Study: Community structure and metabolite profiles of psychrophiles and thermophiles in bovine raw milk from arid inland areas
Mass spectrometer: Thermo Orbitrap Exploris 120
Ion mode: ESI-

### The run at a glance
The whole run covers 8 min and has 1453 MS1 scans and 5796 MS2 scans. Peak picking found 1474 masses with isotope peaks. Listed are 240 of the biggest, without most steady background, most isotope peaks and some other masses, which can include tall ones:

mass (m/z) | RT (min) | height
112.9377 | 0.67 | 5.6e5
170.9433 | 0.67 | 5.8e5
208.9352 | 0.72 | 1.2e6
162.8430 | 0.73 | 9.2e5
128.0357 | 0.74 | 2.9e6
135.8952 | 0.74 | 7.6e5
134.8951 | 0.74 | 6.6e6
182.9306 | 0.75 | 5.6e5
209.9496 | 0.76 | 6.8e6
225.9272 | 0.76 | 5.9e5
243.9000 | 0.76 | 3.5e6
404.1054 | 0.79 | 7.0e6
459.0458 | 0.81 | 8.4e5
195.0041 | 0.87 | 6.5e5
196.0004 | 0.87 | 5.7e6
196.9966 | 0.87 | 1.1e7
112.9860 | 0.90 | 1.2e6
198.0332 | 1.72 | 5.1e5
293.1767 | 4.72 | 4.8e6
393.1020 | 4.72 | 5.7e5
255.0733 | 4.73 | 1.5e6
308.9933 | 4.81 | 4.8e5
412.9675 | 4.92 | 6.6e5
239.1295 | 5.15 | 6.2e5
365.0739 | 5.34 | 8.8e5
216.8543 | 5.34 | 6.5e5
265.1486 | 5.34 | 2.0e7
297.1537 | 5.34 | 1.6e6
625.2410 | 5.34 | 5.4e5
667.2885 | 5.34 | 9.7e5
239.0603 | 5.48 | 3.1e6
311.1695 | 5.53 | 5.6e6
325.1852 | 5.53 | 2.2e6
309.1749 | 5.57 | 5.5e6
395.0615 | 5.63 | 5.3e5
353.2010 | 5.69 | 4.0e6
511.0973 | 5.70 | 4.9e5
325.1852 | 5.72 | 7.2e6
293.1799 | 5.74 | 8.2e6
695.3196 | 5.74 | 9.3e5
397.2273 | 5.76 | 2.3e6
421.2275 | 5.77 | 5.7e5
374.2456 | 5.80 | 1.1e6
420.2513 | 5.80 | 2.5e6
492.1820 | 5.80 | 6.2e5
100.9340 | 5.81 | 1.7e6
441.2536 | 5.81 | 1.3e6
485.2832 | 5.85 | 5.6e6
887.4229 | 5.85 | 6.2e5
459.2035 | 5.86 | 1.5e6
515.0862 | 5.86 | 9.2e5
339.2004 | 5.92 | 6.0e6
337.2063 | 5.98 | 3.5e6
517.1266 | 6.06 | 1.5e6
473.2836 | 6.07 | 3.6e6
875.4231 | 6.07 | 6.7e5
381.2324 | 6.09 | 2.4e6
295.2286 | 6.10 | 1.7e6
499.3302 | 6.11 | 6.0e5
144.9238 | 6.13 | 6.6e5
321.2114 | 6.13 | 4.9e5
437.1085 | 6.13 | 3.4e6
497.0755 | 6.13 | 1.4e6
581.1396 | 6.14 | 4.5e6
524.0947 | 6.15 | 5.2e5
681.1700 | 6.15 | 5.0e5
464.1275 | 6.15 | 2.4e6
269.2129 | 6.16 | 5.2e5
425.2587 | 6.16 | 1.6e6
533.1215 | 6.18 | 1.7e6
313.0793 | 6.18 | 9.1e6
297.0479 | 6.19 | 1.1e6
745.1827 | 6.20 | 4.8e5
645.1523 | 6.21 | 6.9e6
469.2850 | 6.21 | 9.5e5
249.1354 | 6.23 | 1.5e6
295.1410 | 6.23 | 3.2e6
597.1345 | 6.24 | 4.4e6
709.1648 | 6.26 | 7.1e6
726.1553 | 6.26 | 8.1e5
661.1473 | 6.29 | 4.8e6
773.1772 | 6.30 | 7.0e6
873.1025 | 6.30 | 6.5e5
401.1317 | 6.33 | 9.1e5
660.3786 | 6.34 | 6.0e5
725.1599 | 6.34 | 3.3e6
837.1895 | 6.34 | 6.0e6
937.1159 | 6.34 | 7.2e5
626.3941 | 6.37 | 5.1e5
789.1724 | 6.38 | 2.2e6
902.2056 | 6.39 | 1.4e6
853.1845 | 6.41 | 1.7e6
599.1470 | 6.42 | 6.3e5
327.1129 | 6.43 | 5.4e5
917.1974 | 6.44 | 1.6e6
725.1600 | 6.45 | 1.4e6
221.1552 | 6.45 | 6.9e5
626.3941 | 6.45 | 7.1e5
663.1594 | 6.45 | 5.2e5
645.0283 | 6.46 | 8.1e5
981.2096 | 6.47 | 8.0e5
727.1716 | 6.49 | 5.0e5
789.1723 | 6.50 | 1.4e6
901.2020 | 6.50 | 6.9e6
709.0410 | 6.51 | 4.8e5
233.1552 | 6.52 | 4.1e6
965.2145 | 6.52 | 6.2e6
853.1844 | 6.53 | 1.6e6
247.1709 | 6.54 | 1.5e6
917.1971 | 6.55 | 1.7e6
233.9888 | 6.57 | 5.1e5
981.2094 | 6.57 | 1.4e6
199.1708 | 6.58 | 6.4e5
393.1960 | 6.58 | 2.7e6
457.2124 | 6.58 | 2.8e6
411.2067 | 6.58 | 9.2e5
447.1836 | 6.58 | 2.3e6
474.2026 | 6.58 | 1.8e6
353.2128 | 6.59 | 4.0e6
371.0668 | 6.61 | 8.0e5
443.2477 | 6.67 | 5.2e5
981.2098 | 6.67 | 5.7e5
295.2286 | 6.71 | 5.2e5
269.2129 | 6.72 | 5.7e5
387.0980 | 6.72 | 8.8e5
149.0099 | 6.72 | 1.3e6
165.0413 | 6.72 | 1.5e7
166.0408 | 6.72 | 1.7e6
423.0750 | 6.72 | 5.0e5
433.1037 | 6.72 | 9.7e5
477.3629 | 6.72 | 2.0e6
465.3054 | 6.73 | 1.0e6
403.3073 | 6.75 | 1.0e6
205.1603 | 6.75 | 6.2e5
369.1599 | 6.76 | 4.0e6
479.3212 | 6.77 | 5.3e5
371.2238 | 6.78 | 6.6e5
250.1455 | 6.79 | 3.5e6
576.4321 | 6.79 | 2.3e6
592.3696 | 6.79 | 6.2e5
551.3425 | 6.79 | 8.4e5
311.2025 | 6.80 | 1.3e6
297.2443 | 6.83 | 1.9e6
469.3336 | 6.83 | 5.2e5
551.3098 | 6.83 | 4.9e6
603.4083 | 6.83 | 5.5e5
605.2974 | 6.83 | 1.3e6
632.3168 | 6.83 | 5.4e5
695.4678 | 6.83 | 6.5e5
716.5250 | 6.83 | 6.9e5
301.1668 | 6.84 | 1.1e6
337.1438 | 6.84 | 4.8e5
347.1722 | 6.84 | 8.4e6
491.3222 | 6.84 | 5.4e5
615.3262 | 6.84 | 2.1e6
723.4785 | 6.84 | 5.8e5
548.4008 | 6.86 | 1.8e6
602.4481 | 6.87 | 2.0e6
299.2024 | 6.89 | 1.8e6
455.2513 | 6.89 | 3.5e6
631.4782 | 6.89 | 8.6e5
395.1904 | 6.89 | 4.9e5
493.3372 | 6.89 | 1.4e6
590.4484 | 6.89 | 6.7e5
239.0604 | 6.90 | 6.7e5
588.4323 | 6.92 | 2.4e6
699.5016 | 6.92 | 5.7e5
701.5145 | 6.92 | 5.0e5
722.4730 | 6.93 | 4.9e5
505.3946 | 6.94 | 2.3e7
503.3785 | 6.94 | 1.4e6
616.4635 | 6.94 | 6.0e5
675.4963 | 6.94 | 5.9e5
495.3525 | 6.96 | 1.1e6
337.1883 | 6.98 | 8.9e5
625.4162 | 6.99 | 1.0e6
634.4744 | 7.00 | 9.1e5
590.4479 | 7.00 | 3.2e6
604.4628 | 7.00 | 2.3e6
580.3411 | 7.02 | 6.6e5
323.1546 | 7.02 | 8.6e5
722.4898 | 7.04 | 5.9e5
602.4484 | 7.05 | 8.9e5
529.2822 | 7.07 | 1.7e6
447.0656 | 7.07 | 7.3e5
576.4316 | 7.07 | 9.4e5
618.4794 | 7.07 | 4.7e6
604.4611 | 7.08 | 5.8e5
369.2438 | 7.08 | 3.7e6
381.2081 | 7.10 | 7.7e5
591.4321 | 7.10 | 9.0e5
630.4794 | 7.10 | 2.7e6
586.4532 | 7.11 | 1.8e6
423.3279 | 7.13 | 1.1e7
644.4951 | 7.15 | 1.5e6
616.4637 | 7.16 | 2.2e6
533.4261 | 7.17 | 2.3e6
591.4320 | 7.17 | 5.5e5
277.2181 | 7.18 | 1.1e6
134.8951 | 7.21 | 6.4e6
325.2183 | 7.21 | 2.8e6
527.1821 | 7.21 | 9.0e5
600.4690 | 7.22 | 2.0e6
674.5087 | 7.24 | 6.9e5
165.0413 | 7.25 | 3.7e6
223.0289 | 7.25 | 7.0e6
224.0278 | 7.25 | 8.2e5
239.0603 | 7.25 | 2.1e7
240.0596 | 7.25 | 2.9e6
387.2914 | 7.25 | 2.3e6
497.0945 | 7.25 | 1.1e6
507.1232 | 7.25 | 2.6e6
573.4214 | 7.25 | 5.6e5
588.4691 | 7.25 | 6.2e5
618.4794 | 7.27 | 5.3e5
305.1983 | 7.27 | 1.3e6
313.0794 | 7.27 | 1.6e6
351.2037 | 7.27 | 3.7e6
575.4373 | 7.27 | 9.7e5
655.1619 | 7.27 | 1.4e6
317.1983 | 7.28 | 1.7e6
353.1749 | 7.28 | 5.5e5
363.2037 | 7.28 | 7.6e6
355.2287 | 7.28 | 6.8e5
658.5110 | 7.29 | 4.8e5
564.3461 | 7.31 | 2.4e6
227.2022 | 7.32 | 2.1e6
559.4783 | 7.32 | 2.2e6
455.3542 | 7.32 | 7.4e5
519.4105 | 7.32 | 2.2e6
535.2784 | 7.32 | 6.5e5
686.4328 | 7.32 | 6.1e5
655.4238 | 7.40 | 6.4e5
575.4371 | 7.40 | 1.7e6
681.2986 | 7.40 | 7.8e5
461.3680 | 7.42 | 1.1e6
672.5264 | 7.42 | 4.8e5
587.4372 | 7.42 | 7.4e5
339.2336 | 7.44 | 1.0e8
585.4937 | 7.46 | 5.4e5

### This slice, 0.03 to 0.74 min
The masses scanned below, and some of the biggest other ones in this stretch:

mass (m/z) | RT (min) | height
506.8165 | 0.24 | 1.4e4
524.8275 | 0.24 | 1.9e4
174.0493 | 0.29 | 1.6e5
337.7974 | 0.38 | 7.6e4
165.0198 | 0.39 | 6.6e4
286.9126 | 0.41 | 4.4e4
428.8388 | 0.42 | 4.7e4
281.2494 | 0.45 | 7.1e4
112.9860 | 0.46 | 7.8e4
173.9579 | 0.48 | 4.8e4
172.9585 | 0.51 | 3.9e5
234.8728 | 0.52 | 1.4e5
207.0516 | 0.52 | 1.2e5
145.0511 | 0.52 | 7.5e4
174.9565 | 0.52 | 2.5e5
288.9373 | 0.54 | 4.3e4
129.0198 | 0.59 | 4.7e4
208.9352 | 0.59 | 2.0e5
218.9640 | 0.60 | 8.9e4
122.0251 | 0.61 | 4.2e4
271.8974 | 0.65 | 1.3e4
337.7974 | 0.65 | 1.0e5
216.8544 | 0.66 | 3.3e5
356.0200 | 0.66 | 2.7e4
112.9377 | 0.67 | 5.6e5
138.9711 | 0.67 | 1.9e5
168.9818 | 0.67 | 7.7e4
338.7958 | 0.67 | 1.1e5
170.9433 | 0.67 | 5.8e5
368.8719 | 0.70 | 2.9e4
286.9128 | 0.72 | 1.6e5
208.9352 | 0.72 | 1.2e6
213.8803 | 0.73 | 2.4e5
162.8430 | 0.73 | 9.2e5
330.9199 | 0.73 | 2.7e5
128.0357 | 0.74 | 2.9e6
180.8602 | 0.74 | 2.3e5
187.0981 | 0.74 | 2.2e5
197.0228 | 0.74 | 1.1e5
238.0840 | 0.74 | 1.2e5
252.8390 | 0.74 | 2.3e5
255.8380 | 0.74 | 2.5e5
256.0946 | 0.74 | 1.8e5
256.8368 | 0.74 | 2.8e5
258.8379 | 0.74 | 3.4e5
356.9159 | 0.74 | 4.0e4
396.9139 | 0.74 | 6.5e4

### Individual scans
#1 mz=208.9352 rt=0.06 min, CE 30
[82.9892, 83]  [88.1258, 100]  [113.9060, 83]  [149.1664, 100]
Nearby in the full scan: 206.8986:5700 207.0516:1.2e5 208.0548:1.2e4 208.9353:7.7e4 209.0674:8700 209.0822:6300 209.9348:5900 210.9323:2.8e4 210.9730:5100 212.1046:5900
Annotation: Best ion formula, uncertain: C5H3Cl2N2OS-. A better scan would help confirm this. Some main peaks are unassigned, so the spectrum may be mixed.

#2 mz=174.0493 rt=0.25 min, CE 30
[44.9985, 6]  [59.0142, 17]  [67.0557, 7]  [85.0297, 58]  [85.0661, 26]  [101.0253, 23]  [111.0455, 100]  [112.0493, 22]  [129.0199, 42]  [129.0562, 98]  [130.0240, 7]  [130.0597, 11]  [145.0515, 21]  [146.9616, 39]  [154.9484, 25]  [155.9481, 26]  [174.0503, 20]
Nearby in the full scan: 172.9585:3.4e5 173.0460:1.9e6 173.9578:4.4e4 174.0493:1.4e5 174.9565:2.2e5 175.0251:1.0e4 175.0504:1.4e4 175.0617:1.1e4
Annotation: C7H9O5-; most likely C7H10O5 as [M-H]-. No structure assigned. What was isolated is the M+1 isotope of that ion.

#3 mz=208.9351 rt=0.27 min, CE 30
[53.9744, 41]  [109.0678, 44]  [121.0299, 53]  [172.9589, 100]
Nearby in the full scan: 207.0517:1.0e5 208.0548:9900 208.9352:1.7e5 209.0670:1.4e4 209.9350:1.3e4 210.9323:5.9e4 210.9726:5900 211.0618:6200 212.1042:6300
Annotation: Best ion formula, uncertain: C5H3Cl2N2OS-. Some main peaks are unassigned, so the spectrum may be mixed.

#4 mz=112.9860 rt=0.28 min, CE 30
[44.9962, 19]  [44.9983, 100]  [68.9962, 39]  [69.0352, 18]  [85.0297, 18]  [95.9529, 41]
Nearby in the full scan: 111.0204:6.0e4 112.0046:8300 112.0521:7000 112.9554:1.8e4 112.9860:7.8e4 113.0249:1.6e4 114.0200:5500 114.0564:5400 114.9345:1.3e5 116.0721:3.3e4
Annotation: Ion formula C2F3O2-; adduct and structure open. A better scan would help confirm this. Some main peaks are unassigned, so the spectrum may be mixed.

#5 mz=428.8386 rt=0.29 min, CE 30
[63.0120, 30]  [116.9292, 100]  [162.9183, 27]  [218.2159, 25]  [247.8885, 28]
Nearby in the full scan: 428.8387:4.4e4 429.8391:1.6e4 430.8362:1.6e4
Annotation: Likely inorganic or metal-containing ion.

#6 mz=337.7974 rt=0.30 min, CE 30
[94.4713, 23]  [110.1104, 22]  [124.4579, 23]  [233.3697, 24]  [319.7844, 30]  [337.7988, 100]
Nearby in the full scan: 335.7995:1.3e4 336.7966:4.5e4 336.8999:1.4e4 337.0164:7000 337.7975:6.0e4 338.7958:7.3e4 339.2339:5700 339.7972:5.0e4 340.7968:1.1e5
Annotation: Likely inorganic or metal-containing ion. A better scan would help confirm this.

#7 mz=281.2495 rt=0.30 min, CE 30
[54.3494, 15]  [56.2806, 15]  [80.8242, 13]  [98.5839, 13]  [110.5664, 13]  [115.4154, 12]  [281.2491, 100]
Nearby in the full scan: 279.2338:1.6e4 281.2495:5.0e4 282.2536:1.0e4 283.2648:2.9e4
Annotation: Ion formula C18H33O2-; adduct and structure open. A better scan would help confirm this.

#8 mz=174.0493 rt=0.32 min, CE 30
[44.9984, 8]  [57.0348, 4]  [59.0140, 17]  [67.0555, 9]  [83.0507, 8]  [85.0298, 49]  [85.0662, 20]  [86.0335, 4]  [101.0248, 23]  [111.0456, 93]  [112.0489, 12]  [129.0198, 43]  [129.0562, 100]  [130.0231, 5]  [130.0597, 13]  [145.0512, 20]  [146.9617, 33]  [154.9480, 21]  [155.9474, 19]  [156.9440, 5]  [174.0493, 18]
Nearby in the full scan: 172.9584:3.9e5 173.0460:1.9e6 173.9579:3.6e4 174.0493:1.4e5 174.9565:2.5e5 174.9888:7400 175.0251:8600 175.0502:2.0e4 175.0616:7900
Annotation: C7H9O5-; most likely C7H10O5 as [M-H]-. No structure assigned. What was isolated is the M+1 isotope of that ion.

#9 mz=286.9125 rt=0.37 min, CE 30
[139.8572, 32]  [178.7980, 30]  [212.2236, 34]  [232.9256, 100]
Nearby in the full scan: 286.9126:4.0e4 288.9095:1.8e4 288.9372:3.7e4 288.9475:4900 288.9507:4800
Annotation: Likely inorganic or metal-containing ion. A better scan would help confirm this.

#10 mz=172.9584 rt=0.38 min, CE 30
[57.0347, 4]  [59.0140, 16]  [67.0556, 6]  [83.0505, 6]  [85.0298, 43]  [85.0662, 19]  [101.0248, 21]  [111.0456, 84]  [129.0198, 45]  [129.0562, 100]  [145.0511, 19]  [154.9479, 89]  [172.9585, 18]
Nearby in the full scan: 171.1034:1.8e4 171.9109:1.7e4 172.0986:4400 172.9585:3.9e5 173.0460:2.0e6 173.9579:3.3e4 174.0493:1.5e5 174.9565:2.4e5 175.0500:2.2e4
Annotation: Precursor loses H2O to 154.9479. No confident formula. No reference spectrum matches. The spectrum may be mixed.

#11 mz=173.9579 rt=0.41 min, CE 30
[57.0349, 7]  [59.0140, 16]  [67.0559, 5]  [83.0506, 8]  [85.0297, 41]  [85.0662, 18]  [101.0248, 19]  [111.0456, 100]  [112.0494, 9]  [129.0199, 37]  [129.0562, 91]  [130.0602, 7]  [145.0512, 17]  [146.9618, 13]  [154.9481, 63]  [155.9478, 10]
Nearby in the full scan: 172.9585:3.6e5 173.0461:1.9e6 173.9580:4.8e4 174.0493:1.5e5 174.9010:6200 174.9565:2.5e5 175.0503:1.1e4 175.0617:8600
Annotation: No confident formula. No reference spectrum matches. The spectrum may be mixed.

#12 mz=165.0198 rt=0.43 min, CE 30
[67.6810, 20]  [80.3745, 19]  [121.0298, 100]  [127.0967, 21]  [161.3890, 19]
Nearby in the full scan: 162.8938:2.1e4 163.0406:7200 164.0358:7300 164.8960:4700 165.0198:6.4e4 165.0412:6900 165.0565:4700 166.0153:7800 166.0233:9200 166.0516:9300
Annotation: C8H5O4-; most likely C8H6O4 as [M-H]-. No structure assigned. A better scan would help confirm this.
Peak formulas, by exact mass: 121.0298 C7H5O2-

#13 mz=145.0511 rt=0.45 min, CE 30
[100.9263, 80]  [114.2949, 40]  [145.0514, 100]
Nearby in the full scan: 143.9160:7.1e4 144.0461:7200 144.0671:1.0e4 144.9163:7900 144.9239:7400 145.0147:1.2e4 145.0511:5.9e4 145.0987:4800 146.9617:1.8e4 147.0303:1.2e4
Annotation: Ion formula C6H9O4-; adduct and structure open. A better scan would help confirm this. Some main peaks are unassigned, so the spectrum may be mixed.

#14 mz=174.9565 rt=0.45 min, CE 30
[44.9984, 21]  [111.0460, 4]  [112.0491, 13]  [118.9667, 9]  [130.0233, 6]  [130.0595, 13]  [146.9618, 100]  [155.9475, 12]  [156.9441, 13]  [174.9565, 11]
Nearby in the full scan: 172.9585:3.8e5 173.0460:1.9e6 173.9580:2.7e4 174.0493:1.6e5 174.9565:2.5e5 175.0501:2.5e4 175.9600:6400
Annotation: Likely inorganic or metal-containing ion. A better scan would help confirm this.

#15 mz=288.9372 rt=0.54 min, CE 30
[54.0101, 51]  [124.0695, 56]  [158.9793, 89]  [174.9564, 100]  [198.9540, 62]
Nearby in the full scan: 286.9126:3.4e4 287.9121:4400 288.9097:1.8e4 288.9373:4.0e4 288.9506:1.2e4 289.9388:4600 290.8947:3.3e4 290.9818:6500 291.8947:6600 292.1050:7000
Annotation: Likely inorganic or metal-containing ion.

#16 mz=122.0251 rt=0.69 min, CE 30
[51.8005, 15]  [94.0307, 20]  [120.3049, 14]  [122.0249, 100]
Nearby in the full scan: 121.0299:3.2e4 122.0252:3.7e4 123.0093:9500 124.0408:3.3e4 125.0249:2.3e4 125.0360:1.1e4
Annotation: Ion formula C6H4NO2-; adduct and structure open. A better scan would help confirm this.

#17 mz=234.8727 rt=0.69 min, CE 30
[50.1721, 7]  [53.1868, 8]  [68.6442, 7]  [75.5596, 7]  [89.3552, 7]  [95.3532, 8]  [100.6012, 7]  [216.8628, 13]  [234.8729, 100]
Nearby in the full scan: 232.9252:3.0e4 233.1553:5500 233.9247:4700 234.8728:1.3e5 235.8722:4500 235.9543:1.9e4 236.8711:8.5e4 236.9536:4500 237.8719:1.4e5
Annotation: Likely inorganic or metal-containing ion. A better scan would help confirm this.

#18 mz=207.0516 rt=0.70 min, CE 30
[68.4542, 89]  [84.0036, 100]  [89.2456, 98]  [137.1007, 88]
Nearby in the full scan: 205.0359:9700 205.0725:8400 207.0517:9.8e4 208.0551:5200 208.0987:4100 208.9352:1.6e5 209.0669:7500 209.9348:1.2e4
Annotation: Ion formula C7H11O7-; adduct and structure open. A better scan would help confirm this. Some main peaks are unassigned, so the spectrum may be mixed.

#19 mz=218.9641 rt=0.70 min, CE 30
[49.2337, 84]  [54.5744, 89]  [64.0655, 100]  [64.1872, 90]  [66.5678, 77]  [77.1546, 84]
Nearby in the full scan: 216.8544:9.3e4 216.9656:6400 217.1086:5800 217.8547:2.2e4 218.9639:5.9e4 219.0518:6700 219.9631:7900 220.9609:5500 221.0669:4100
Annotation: Likely inorganic or metal-containing ion. A better scan would help confirm this.

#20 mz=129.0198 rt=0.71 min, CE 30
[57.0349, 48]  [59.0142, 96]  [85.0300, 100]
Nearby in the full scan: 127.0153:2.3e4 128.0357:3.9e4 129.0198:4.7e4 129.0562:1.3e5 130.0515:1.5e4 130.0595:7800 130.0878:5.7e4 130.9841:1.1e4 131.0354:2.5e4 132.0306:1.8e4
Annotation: C5H5O4-; most likely C5H6O4 as [M-H]-. No structure assigned.
Peak formulas, by exact mass: 57.0349 C3H5O-; 59.0142 C2H3O2-; 85.0300 C4H5O2-
Possible structures for C5H6O4 [M-H]- (probability): 22% Acetylpyruvic acid, CC(=O)CC(=O)C(=O)O; 6% 2-formyl-2-methyl-3-oxopropanoic acid, CC(C=O)(C=O)C(=O)O; 3% 3-methyl-4-oxooxetane-2-carboxylic acid, CC1C(=O)OC1C(=O)O (in silico); 69% none of these

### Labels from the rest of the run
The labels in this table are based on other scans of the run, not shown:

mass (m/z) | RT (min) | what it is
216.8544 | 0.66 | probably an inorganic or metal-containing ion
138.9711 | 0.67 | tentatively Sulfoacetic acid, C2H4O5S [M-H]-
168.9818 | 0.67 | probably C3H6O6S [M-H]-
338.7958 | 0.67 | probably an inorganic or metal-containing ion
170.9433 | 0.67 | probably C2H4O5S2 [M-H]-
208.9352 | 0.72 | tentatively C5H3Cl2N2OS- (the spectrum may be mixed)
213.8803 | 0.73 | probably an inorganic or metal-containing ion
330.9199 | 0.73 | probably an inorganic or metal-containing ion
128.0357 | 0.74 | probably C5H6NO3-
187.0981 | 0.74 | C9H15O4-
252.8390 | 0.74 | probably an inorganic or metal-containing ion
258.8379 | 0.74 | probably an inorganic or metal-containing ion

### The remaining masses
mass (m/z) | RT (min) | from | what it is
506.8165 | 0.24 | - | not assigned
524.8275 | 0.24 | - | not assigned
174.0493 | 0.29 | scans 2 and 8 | perhaps an isotope peak of C7H9O5-
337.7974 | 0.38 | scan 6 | probably an inorganic or metal-containing ion
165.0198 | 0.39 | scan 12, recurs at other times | probably C8H6O4 [M-H]- (perhaps background, or a peak's tail)
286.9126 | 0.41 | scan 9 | probably an inorganic or metal-containing ion
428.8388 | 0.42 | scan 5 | probably an inorganic or metal-containing ion
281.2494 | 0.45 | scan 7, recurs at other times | probably C18H33O2- (perhaps background, or a peak's tail)
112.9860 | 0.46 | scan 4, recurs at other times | probably C2F3O2- (the spectrum may be mixed) (perhaps background, or a peak's tail)
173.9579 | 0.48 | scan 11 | not assigned
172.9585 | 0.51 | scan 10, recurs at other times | not assigned (perhaps background, or a peak's tail)
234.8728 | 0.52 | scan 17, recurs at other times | probably an inorganic or metal-containing ion (perhaps background, or a peak's tail)
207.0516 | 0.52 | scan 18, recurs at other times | probably C7H11O7- (the spectrum may be mixed) (perhaps background, or a peak's tail)
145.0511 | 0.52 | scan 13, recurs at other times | probably C6H9O4- (the spectrum may be mixed) (perhaps background, or a peak's tail)
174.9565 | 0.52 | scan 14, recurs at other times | probably an inorganic or metal-containing ion (perhaps background, or a peak's tail)
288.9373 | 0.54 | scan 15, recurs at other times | probably an inorganic or metal-containing ion (perhaps background, or a peak's tail)
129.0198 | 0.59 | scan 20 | probably C5H6O4 [M-H]-
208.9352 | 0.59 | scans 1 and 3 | tentatively C5H3Cl2N2OS- (the spectrum may be mixed)
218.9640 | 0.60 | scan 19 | probably an inorganic or metal-containing ion
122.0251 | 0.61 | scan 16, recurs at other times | probably C6H4NO2- (perhaps background, or a peak's tail)
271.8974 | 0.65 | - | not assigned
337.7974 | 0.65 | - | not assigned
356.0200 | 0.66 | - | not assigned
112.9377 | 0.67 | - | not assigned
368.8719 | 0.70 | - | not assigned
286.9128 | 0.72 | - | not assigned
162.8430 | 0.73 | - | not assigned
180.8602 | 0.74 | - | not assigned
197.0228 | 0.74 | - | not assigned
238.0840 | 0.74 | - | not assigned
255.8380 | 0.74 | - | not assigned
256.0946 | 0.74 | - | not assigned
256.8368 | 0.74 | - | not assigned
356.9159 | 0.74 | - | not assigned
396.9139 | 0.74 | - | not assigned